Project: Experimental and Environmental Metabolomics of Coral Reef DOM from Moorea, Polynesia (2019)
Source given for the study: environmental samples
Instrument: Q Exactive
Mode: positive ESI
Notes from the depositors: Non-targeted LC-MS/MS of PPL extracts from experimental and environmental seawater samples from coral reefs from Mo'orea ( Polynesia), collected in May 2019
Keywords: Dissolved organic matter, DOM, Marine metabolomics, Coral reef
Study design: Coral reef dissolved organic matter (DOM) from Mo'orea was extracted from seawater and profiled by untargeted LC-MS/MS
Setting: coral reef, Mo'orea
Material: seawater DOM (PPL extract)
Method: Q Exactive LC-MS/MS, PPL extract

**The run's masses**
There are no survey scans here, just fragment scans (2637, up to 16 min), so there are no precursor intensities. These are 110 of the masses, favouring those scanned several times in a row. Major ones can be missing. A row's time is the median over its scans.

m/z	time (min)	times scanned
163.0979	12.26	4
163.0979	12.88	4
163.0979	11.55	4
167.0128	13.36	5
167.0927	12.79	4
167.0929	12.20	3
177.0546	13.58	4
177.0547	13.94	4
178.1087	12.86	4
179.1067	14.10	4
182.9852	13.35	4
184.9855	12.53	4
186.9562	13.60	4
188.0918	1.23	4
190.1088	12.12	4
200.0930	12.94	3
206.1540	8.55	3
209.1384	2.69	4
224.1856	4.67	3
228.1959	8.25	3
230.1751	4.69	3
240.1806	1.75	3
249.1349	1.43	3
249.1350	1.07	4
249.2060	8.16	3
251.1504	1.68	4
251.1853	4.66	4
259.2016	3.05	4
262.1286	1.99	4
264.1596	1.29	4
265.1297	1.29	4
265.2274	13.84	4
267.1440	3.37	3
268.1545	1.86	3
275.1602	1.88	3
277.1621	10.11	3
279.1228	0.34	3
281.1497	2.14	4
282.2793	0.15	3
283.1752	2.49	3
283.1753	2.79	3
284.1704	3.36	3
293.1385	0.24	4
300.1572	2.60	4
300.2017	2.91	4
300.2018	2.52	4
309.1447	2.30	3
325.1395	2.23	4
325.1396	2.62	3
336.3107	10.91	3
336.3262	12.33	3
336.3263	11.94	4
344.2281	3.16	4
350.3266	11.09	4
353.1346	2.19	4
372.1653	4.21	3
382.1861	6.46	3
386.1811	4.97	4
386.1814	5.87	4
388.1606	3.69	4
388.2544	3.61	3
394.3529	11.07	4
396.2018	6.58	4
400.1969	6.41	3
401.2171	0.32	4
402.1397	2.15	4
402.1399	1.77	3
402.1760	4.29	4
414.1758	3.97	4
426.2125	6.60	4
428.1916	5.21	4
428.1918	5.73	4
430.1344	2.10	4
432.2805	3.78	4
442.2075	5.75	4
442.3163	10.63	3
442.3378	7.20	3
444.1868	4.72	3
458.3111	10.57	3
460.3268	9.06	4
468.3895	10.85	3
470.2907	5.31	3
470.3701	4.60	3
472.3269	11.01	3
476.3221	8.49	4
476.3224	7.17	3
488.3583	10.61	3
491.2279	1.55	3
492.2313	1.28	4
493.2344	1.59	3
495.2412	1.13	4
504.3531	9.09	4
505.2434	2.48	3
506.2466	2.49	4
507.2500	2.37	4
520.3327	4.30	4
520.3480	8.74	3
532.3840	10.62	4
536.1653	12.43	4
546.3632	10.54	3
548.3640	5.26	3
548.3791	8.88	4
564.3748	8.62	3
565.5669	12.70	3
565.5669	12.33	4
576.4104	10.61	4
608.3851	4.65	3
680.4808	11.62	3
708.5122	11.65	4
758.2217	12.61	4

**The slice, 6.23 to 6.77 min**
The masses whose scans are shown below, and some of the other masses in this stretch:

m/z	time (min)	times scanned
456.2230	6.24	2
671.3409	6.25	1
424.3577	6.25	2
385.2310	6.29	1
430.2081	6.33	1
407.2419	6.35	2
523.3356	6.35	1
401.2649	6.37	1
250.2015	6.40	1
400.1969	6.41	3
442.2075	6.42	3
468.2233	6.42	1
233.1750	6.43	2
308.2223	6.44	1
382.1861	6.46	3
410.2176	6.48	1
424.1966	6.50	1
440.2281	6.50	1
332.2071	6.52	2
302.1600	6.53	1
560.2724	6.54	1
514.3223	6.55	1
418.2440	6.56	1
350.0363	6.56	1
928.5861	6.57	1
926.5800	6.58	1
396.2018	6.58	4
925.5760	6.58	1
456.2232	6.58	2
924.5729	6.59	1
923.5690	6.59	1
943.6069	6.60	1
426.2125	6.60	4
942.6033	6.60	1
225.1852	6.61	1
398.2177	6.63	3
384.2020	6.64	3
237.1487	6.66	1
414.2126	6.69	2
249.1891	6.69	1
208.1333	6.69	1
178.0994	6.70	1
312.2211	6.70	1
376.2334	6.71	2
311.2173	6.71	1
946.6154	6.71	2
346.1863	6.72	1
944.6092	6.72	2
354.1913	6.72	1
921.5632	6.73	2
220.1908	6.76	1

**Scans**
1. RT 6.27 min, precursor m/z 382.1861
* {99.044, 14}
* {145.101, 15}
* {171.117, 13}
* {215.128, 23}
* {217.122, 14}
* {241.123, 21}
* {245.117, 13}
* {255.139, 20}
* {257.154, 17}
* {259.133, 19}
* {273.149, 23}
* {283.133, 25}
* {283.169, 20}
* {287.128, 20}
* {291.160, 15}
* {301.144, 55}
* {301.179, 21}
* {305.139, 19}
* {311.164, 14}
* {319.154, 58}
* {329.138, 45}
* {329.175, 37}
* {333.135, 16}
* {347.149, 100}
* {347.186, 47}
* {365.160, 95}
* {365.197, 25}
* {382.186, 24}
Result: Composition C19H28NO7+; not identified further. (p = 1.00).
Fragment ions: 99.044: C5H7O2+ | 145.101: C11H13+ | 171.117: C13H15+ | 215.128: C11H19O4+ | 217.122: C14H17O2+ | 241.123: C16H17O2+ | 245.117: C15H17O3+ | 255.139: C17H19O2+ | 257.154: C17H21O2+ | 259.133: C16H19O3+ | 273.149: C17H21O3+ | 283.133: C18H19O3+ | 287.128: C17H19O4+ | 291.160: C17H23O4+ (C2H5NO3 lost) | 301.144: C18H21O4+ | 305.139: C17H21O5+ (C2H7NO2 lost) | 319.154: C18H23O5+ (CH5NO2 lost) | 329.138: C19H21O5+ (2 H2O + NH3 lost) | 347.149: C19H23O6+ (H2O + NH3 lost) | 365.160: C19H25O7+ (NH3 lost) | 382.186: C19H28NO7+ (precursor)

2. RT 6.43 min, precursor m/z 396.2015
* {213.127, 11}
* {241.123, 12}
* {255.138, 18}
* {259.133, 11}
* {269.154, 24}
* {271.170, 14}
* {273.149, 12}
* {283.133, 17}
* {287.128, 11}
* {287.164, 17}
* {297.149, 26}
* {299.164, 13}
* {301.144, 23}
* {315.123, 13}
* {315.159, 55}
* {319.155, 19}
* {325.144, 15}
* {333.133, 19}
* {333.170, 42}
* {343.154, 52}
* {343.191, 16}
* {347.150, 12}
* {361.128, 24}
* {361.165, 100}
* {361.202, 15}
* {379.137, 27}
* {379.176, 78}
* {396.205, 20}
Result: Ion C20H30NO7+, likely [M+NH4]+ of C20H26O7; structure open. (p = 0.99).
Fragment ions: 213.127: C15H17O+ | 255.138: C17H19O2+ | 259.133: C16H19O3+ | 269.154: C18H21O2+ | 271.170: C18H23O2+ | 273.149: C17H21O3+ | 283.133: C18H19O3+ | 287.128: C17H19O4+ | 287.164: C18H23O3+ | 297.149: C19H21O3+ | 299.164: C19H23O3+ | 301.144: C18H21O4+ | 315.123: C18H19O5+ | 315.159: C19H23O4+ | 319.155: C18H23O5+ (C2H7NO2 lost) | 325.144: C20H21O4+ | 333.133: C18H21O6+ | 333.170: C19H25O5+ (CH5NO2 lost) | 343.154: C20H23O5+ (2 H2O + NH3 lost) | 347.150: C19H23O6+ | 361.165: C20H25O6+ (H2O + NH3 lost) | 379.176: C20H27O7+ (NH3 lost) | 396.205: C20H30NO7+ (precursor)

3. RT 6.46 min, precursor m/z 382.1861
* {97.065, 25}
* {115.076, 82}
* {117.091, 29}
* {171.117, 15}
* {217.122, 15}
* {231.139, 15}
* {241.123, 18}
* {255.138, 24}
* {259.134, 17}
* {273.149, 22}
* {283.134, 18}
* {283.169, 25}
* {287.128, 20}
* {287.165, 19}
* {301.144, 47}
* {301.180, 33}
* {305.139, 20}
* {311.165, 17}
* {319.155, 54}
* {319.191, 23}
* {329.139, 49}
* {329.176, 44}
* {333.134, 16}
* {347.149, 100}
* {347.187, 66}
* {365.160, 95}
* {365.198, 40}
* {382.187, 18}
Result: Ion C19H28NO7+, likely [M+NH4]+ of C19H24O7; structure open. (p = 0.93).
Fragment ions: 97.065: C6H9O+ | 115.076: C6H11O2+ | 117.091: C6H13O2+ | 171.117: C13H15+ | 217.122: C14H17O2+ | 231.139: C15H19O2+ | 241.123: C16H17O2+ | 255.138: C17H19O2+ | 259.134: C16H19O3+ | 273.149: C17H21O3+ | 283.134: C18H19O3+ | 287.128: C17H19O4+ | 287.165: C18H23O3+ (CH5NO4 lost) | 301.144: C18H21O4+ | 305.139: C17H21O5+ (C2H7NO2 lost) | 319.155: C18H23O5+ (CH5NO2 lost) | 329.139: C19H21O5+ (2 H2O + NH3 lost) | 333.134: C18H21O6+ | 347.149: C19H23O6+ (H2O + NH3 lost) | 365.160: C19H25O7+ (NH3 lost) | 382.187: C19H28NO7+ (precursor)

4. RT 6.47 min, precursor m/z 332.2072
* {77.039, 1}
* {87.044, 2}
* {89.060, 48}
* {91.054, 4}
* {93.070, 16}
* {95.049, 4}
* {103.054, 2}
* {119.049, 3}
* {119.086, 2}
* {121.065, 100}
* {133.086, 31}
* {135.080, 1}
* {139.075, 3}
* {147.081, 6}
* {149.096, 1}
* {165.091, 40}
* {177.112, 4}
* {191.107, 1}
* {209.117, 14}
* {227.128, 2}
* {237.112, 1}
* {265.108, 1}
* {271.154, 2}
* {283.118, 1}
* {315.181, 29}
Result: [M+NH4]+ of C16H26O6, probably 2-[2-[2-[2-(2-phenoxyethoxy)ethoxy]ethoxy]ethoxy]ethanol, OCCOCCOCCOCCOCCOc1ccccc1. (p = 0.76). Likely class: Phenol ethers.
Candidates for C16H26O6 [M+NH4]+, with the chance of each: 2-[2-[2-[2-(2-phenoxyethoxy)ethoxy]ethoxy]ethoxy]ethanol, OCCOCCOCCOCCOCCOc1ccccc1: 0.76 | not listed: 0.24
Fragment ions: 89.060: C4H9O2+ | 91.054: C7H7+ | 93.070: C7H9+ | 95.049: C6H7O+ | 121.065: C8H9O+ | 133.086: C6H13O3+ | 147.081: C10H11O+ | 165.091: C10H13O2+ | 177.112: C8H17O4+ | 315.181: C16H27O6+ (NH3 lost)

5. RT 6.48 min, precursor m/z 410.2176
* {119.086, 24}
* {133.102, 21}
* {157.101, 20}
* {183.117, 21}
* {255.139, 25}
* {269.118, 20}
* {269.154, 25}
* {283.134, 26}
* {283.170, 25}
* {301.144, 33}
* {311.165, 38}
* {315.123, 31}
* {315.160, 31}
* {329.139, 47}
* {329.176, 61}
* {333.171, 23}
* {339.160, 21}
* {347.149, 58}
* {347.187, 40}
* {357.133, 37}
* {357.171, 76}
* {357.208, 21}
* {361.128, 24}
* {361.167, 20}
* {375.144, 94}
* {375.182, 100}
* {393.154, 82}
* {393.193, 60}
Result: Ion C21H32NO7+, likely [M+NH4]+ of C21H28O7; structure open. (p = 0.97).
Fragment ions: 119.086: C9H11+ | 133.102: C10H13+ | 157.101: C12H13+ | 183.117: C14H15+ | 269.154: C18H21O2+ | 283.134: C18H19O3+ | 283.170: C19H23O2+ | 301.144: C18H21O4+ | 311.165: C20H23O3+ | 315.123: C18H19O5+ | 315.160: C19H23O4+ | 329.139: C19H21O5+ | 329.176: C20H25O4+ | 333.171: C19H25O5+ (C2H7NO2 lost) | 339.160: C21H23O4+ | 347.149: C19H23O6+ | 347.187: C20H27O5+ (CH5NO2 lost) | 357.171: C21H25O5+ (2 H2O + NH3 lost) | 375.182: C21H27O6+ (H2O + NH3 lost)

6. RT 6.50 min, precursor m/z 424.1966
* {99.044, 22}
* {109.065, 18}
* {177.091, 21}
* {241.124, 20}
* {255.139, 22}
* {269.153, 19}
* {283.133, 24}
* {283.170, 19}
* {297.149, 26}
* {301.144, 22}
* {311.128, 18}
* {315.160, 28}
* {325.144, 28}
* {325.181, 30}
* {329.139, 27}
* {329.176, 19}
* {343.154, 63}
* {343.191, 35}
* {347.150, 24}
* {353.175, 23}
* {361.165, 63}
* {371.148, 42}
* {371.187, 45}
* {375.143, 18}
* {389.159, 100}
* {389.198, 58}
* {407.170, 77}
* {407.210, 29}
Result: Ion C21H30NO8+, likely [M+NH4]+ of C21H26O8; structure open. (p = 0.90).
Fragment ions: 99.044: C5H7O2+ | 109.065: C7H9O+ | 177.091: C11H13O2+ | 255.139: C17H19O2+ | 269.153: C18H21O2+ | 283.133: C18H19O3+ | 283.170: C19H23O2+ | 297.149: C19H21O3+ | 301.144: C18H21O4+ | 311.128: C19H19O4+ | 315.160: C19H23O4+ | 325.144: C20H21O4+ | 329.139: C19H21O5+ | 329.176: C20H25O4+ (CH5NO4 lost) | 343.154: C20H23O5+ | 347.150: C19H23O6+ (C2H7NO2 lost) | 361.165: C20H25O6+ (CH5NO2 lost) | 371.148: C21H23O6+ (2 H2O + NH3 lost) | 375.143: C20H23O7+ | 389.159: C21H25O7+ (H2O + NH3 lost) | 407.170: C21H27O8+ (NH3 lost)

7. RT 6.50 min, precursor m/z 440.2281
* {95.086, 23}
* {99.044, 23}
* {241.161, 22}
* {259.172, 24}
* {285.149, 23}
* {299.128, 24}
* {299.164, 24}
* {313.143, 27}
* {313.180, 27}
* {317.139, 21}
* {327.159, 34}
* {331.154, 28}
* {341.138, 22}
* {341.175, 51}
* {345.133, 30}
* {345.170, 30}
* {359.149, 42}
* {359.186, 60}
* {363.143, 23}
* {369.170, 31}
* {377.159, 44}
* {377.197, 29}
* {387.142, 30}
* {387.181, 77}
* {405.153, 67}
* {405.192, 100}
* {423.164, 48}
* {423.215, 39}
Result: Ion C22H34NO8+, likely [M+NH4]+ of C22H30O8; structure open. (p = 0.96).
Fragment ions: 95.086: C7H11+ | 99.044: C5H7O2+ | 299.164: C19H23O3+ | 313.143: C19H21O4+ | 313.180: C20H25O3+ | 327.159: C20H23O4+ | 331.154: C19H23O5+ | 341.138: C20H21O5+ | 341.175: C21H25O4+ | 345.133: C19H21O6+ | 345.170: C20H25O5+ | 359.149: C20H23O6+ | 359.186: C21H27O5+ | 369.170: C22H25O5+ | 377.159: C20H25O7+ | 377.197: C21H29O6+ (CH5NO2 lost) | 387.181: C22H27O6+ (2 H2O + NH3 lost) | 405.192: C22H29O7+ (H2O + NH3 lost)

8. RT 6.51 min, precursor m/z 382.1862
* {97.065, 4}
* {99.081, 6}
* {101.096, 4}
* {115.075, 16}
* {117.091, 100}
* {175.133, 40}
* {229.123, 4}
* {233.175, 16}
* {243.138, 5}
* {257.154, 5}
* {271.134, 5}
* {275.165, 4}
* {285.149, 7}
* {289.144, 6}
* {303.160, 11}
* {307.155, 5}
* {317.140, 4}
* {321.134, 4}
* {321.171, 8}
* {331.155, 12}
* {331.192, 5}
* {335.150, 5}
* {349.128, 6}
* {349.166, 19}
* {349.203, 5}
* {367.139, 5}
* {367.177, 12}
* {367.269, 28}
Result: Ion C19H28NO7+, likely [M+NH4]+ of C19H24O7; structure open. This scan alone may not settle the call. (p = 0.90).
Fragment ions: 99.081: C6H11O+ | 115.075: C6H11O2+ | 117.091: C6H13O2+ | 175.133: C9H19O3+ | 243.138: C16H19O2+ | 257.154: C17H21O2+ | 271.134: C17H19O3+ | 285.149: C18H21O3+ | 289.144: C17H21O4+ (C2H7NO3 lost) | 303.160: C18H23O4+ (CH5NO3 lost) | 307.155: C17H23O5+ (C2H5NO2 lost) | 321.134: C17H21O6+ (C2H7NO lost) | 321.171: C18H25O5+ (CH3NO2 lost) | 335.150: C18H23O6+ (CH5NO lost)

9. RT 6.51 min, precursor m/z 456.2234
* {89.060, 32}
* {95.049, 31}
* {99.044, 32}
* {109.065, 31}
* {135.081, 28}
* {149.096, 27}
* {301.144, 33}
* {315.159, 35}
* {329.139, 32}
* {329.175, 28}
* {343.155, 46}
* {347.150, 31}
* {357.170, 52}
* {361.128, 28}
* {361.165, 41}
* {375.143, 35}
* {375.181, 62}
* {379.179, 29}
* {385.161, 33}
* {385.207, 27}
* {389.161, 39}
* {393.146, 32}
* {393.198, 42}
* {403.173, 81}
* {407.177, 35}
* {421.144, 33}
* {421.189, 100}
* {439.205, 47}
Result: Ion C22H34NO9+, likely [M+NH4]+ of C22H30O9; structure open. (p = 0.97).
Fragment ions: 89.060: C4H9O2+ | 95.049: C6H7O+ | 99.044: C5H7O2+ | 109.065: C7H9O+ | 135.081: C9H11O+ | 149.096: C10H13O+ | 315.159: C19H23O4+ | 329.139: C19H21O5+ | 329.175: C20H25O4+ | 343.155: C20H23O5+ | 347.150: C19H23O6+ | 357.170: C21H25O5+ | 361.128: C19H21O7+ | 361.165: C20H25O6+ | 375.143: C20H23O7+ | 375.181: C21H27O6+ | 389.161: C21H25O7+

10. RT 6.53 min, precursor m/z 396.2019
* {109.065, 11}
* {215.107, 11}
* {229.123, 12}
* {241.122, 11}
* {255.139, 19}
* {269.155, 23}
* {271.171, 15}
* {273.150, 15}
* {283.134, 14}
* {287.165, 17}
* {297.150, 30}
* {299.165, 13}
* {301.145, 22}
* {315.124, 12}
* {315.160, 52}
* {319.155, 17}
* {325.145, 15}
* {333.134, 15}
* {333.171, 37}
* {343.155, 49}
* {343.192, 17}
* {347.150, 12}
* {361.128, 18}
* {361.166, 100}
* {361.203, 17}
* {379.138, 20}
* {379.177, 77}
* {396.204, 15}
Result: Ion C20H30NO7+, likely [M+NH4]+ of C20H26O7; structure open. (p = 0.99).
Fragment ions: 109.065: C7H9O+ | 215.107: C14H15O2+ | 229.123: C15H17O2+ | 269.155: C18H21O2+ | 273.150: C17H21O3+ | 287.165: C18H23O3+ | 299.165: C19H23O3+ | 315.124: C18H19O5+ | 315.160: C19H23O4+ | 319.155: C18H23O5+ (C2H7NO2 lost) | 325.145: C20H21O4+ | 333.134: C18H21O6+ | 343.155: C20H23O5+ (2 H2O + NH3 lost) | 347.150: C19H23O6+ | 361.166: C20H25O6+ (H2O + NH3 lost) | 379.177: C20H27O7+ (NH3 lost) | 396.204: C20H30NO7+ (precursor)

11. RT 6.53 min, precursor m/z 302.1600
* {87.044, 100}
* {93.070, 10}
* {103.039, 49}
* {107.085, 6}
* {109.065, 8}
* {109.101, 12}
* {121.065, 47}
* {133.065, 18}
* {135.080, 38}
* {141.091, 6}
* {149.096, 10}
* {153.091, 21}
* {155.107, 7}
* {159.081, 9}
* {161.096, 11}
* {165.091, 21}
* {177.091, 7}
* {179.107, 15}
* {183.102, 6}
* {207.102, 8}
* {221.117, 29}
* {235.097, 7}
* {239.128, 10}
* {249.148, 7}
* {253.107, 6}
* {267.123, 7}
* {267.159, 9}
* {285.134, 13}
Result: Ion C14H24NO6+, likely [M+NH4]+ of C14H20O6; structure open. (p = 0.95).
Fragment ions: 87.044: C4H7O2+ | 93.070: C7H9+ | 103.039: C4H7O3+ | 107.085: C8H11+ | 109.065: C7H9O+ | 109.101: C8H13+ | 121.065: C8H9O+ | 133.065: C9H9O+ | 135.080: C9H11O+ | 141.091: C8H13O2+ | 149.096: C10H13O+ | 153.091: C9H13O2+ | 155.107: C9H15O2+ | 159.081: C11H11O+ | 161.096: C11H13O+ | 165.091: C10H13O2+ | 177.091: C11H13O2+ | 179.107: C11H15O2+ | 183.102: C10H15O3+ | 207.102: C12H15O3+ | 221.117: C13H17O3+ | 235.097: C13H15O4+ | 239.128: C13H19O4+ (CH5NO2 lost) | 253.107: C13H17O5+ | 267.123: C14H19O5+ (H2O + NH3 lost) | 285.134: C14H21O6+ (NH3 lost)

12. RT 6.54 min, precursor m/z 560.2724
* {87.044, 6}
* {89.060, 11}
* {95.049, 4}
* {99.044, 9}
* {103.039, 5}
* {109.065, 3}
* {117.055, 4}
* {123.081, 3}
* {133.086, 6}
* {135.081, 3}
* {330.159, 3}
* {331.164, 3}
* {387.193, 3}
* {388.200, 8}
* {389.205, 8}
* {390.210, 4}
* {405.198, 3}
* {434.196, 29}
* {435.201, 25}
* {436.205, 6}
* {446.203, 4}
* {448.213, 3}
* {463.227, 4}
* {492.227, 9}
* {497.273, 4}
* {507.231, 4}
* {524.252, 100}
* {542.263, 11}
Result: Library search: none. No confident formula. Mass differences fit H2O to 542.263, 2 H2O to 524.252. By mass alone: 133.086 C6H13O3+, 99.044 C5H7O2+, 89.060 C4H9O2+, 87.044 C4H7O2+.

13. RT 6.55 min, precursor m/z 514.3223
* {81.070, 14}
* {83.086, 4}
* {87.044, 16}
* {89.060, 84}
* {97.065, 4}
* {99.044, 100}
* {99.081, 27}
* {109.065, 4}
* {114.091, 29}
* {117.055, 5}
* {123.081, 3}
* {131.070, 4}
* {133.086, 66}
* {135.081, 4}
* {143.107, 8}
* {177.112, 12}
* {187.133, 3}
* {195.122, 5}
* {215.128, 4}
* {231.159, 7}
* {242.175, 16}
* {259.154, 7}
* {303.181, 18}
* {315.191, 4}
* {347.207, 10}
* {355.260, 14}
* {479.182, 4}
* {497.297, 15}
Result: Composition C23H48NO11+; not identified further. (p = 0.99).
Fragment ions: 81.070: C6H9+ | 87.044: C4H7O2+ | 89.060: C4H9O2+ | 99.044: C5H7O2+ | 99.081: C6H11O+ | 117.055: C5H9O3+ | 133.086: C6H13O3+ | 135.081: C9H11O+ | 143.107: C8H15O2+ | 177.112: C8H17O4+ | 195.122: C8H19O5+ | 231.159: C12H23O4+ | 242.175: C13H24NO3+ | 259.154: C13H23O5+ | 497.297: C23H45O11+ (NH3 lost)

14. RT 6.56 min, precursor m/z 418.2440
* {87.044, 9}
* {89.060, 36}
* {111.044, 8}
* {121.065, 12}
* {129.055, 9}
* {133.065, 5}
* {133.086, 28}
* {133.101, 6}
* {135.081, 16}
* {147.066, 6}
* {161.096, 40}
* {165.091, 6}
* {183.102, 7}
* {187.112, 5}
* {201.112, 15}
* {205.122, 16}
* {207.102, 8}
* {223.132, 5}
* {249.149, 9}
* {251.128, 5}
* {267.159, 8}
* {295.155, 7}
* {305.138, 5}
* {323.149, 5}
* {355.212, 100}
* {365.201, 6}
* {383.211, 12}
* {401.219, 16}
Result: Ion C20H36NO8+, likely [M+NH4]+ of C20H32O8; structure open. (p = 0.95).
Fragment ions: 87.044: C4H7O2+ | 89.060: C4H9O2+ | 111.044: C6H7O2+ | 121.065: C8H9O+ | 129.055: C6H9O3+ | 133.065: C9H9O+ | 133.086: C6H13O3+ | 133.101: C10H13+ | 135.081: C9H11O+ | 147.066: C6H11O4+ | 161.096: C11H13O+ | 165.091: C10H13O2+ | 183.102: C10H15O3+ | 187.112: C13H15O+ | 201.112: C10H17O4+ | 205.122: C13H17O2+ | 207.102: C12H15O3+ | 267.159: C15H23O4+ | 305.138: C17H21O5+ | 323.149: C17H23O6+ | 355.212: C19H31O6+ (CH5NO2 lost)

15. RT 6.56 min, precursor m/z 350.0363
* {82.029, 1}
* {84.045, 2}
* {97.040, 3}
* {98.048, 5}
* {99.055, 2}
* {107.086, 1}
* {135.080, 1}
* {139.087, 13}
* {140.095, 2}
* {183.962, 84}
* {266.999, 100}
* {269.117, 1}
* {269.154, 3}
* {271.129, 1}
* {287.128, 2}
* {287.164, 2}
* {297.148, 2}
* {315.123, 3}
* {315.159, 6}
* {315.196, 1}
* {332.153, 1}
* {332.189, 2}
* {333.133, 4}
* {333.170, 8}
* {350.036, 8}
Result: Reads as siloxane background ion. (p = 0.95)

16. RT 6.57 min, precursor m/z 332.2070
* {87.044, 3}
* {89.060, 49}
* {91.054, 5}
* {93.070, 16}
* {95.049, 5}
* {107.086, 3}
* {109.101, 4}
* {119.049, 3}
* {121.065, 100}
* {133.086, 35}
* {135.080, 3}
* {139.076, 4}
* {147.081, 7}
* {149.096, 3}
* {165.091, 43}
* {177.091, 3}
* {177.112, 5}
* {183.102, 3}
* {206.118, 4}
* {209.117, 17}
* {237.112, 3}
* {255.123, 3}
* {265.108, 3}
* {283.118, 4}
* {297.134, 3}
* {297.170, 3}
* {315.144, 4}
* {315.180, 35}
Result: [M+NH4]+ of C16H26O6, probably 2-[2-[2-[2-(2-phenoxyethoxy)ethoxy]ethoxy]ethoxy]ethanol, OCCOCCOCCOCCOCCOc1ccccc1. (p = 0.75). Likely class: Phenol ethers.
Candidates for C16H26O6 [M+NH4]+, with the chance of each: 2-[2-[2-[2-(2-phenoxyethoxy)ethoxy]ethoxy]ethoxy]ethanol, OCCOCCOCCOCCOCCOc1ccccc1: 0.75 | not listed: 0.25
Fragment ions: 89.060: C4H9O2+ | 91.054: C7H7+ | 93.070: C7H9+ | 95.049: C6H7O+ | 109.101: C8H13+ | 121.065: C8H9O+ | 133.086: C6H13O3+ | 147.081: C10H11O+ | 165.091: C10H13O2+ | 177.112: C8H17O4+ | 315.180: C16H27O6+ (NH3 lost)

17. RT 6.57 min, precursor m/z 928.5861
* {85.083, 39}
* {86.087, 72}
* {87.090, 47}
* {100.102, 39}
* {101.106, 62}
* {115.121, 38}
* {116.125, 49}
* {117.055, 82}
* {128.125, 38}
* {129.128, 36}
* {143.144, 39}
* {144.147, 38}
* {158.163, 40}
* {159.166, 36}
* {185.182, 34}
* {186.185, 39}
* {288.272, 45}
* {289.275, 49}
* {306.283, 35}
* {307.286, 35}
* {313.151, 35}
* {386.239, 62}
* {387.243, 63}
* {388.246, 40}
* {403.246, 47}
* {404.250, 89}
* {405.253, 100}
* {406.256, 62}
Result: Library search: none. No confident formula. By mass alone: 129.128 C8H17O+, 117.055 C5H9O3+.

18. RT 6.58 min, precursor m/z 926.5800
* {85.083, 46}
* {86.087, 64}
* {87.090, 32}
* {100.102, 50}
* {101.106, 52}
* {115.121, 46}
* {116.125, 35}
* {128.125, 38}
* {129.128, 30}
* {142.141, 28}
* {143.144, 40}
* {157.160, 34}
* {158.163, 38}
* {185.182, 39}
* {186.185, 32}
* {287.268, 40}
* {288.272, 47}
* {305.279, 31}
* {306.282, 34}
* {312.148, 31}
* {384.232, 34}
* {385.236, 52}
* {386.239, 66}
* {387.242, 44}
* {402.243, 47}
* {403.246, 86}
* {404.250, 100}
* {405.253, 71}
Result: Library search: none. No confident formula. By mass alone: 143.144 C9H19O+, 129.128 C8H17O+.

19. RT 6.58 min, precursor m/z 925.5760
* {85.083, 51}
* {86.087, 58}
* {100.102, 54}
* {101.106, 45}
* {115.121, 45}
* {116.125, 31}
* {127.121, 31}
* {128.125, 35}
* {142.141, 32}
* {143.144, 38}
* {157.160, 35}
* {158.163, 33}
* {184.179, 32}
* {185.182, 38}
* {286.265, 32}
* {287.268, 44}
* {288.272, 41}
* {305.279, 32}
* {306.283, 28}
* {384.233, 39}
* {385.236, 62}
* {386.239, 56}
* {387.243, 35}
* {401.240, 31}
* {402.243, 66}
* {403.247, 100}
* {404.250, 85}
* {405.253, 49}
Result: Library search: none. No confident formula. By mass alone: 143.144 C9H19O+.

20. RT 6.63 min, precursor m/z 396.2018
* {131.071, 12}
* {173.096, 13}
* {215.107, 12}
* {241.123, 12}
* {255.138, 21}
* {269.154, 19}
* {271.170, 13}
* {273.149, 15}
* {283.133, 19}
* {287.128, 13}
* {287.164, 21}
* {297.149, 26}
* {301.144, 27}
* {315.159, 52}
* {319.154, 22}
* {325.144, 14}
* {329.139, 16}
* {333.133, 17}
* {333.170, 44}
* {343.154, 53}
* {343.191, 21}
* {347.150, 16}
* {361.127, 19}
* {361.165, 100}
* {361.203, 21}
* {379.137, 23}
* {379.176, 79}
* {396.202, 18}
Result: Composition C20H30NO7+; not identified further. (p = 1.00).
Fragment ions: 131.071: C6H11O3+ | 173.096: C12H13O+ | 215.107: C14H15O2+ | 255.138: C17H19O2+ | 269.154: C18H21O2+ | 271.170: C18H23O2+ | 273.149: C17H21O3+ | 283.133: C18H19O3+ | 287.128: C17H19O4+ | 287.164: C18H23O3+ | 297.149: C19H21O3+ | 301.144: C18H21O4+ | 315.159: C19H23O4+ | 319.154: C18H23O5+ (C2H7NO2 lost) | 325.144: C20H21O4+ | 329.139: C19H21O5+ | 333.133: C18H21O6+ | 333.170: C19H25O5+ (CH5NO2 lost) | 343.154: C20H23O5+ (2 H2O + NH3 lost) | 347.150: C19H23O6+ | 361.165: C20H25O6+ (H2O + NH3 lost) | 379.176: C20H27O7+ (NH3 lost) | 396.202: C20H30NO7+ (precursor)

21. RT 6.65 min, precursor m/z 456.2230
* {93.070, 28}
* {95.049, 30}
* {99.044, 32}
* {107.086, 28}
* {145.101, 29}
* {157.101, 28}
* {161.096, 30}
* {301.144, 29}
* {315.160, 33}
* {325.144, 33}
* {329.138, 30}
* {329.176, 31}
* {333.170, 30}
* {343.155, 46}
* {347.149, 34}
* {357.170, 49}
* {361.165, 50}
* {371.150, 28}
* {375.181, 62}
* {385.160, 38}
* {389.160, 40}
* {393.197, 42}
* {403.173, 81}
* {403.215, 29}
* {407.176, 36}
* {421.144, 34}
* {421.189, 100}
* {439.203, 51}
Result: Ion C22H34NO9+, likely [M+NH4]+ of C22H30O9; structure open. (p = 0.97).
Fragment ions: 93.070: C7H9+ | 95.049: C6H7O+ | 99.044: C5H7O2+ | 107.086: C8H11+ | 145.101: C11H13+ | 157.101: C12H13+ | 161.096: C11H13O+ | 315.160: C19H23O4+ | 325.144: C20H21O4+ | 329.138: C19H21O5+ | 329.176: C20H25O4+ | 333.170: C19H25O5+ | 343.155: C20H23O5+ | 347.149: C19H23O6+ | 357.170: C21H25O5+ | 361.165: C20H25O6+ | 371.150: C21H23O6+ | 375.181: C21H27O6+ | 389.160: C21H25O7+

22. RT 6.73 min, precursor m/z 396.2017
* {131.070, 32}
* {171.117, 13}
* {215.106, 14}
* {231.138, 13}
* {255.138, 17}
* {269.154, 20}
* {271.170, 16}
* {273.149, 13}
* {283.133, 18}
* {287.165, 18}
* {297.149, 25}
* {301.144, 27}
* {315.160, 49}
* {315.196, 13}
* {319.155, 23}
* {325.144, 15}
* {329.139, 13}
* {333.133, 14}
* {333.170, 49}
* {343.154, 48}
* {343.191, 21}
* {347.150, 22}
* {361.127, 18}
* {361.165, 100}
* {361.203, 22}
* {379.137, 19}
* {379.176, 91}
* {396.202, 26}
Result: Ion C20H30NO7+, likely [M+NH4]+ of C20H26O7; structure open. (p = 0.97).
Fragment ions: 131.070: C6H11O3+ | 171.117: C13H15+ | 215.106: C14H15O2+ | 231.138: C15H19O2+ | 255.138: C17H19O2+ | 269.154: C18H21O2+ | 271.170: C18H23O2+ | 273.149: C17H21O3+ | 283.133: C18H19O3+ | 287.165: C18H23O3+ | 297.149: C19H21O3+ | 301.144: C18H21O4+ | 315.160: C19H23O4+ | 319.155: C18H23O5+ (C2H7NO2 lost) | 325.144: C20H21O4+ | 329.139: C19H21O5+ | 333.133: C18H21O6+ | 333.170: C19H25O5+ (CH5NO2 lost) | 343.154: C20H23O5+ (2 H2O + NH3 lost) | 347.150: C19H23O6+ | 361.165: C20H25O6+ (H2O + NH3 lost) | 379.176: C20H27O7+ (NH3 lost) | 396.202: C20H30NO7+ (precursor)

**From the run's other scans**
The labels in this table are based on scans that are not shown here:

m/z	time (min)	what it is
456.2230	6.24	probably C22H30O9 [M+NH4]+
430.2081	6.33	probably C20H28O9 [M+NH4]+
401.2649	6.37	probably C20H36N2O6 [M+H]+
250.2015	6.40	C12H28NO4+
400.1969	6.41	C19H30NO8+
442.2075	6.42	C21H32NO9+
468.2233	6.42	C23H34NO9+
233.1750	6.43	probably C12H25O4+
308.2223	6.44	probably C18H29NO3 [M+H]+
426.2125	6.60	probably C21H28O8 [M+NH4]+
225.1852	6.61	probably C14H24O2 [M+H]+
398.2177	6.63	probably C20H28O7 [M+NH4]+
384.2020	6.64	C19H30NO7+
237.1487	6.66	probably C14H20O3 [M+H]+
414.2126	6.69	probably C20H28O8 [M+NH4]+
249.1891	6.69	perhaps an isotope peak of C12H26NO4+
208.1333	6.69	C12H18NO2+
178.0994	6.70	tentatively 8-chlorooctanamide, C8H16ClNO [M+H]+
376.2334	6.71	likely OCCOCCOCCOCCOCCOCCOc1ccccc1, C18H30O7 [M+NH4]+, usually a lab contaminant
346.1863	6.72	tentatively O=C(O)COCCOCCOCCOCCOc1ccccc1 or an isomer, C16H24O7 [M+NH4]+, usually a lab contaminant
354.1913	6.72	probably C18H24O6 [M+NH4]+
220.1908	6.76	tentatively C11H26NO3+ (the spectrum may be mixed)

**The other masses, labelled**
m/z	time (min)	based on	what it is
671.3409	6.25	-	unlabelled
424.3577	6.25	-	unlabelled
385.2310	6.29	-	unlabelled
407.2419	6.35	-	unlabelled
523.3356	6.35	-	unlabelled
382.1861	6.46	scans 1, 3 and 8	probably C19H24O7 [M+NH4]+
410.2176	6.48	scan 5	probably C21H28O7 [M+NH4]+
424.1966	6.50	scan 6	probably C21H26O8 [M+NH4]+
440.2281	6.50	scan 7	probably C22H30O8 [M+NH4]+
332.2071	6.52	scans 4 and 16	likely 2-[2-[2-[2-(2-phenoxyethoxy)ethoxy]ethoxy]ethoxy]ethanol, C16H26O6 [M+NH4]+, usually a lab contaminant
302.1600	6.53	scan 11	probably C14H20O6 [M+NH4]+, in a PEG-type series, so probably a contaminant
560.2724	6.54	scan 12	unlabelled
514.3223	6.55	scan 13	C23H48NO11+, in a PEG-type series, so probably a contaminant
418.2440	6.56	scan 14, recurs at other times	probably C20H32O8 [M+NH4]+ (perhaps background, or a peak's tail)
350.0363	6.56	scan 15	probably a siloxane background ion
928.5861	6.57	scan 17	unlabelled
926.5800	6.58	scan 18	unlabelled
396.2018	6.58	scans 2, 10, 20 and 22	probably C20H26O7 [M+NH4]+
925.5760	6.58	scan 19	unlabelled
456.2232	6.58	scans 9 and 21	probably C22H30O9 [M+NH4]+
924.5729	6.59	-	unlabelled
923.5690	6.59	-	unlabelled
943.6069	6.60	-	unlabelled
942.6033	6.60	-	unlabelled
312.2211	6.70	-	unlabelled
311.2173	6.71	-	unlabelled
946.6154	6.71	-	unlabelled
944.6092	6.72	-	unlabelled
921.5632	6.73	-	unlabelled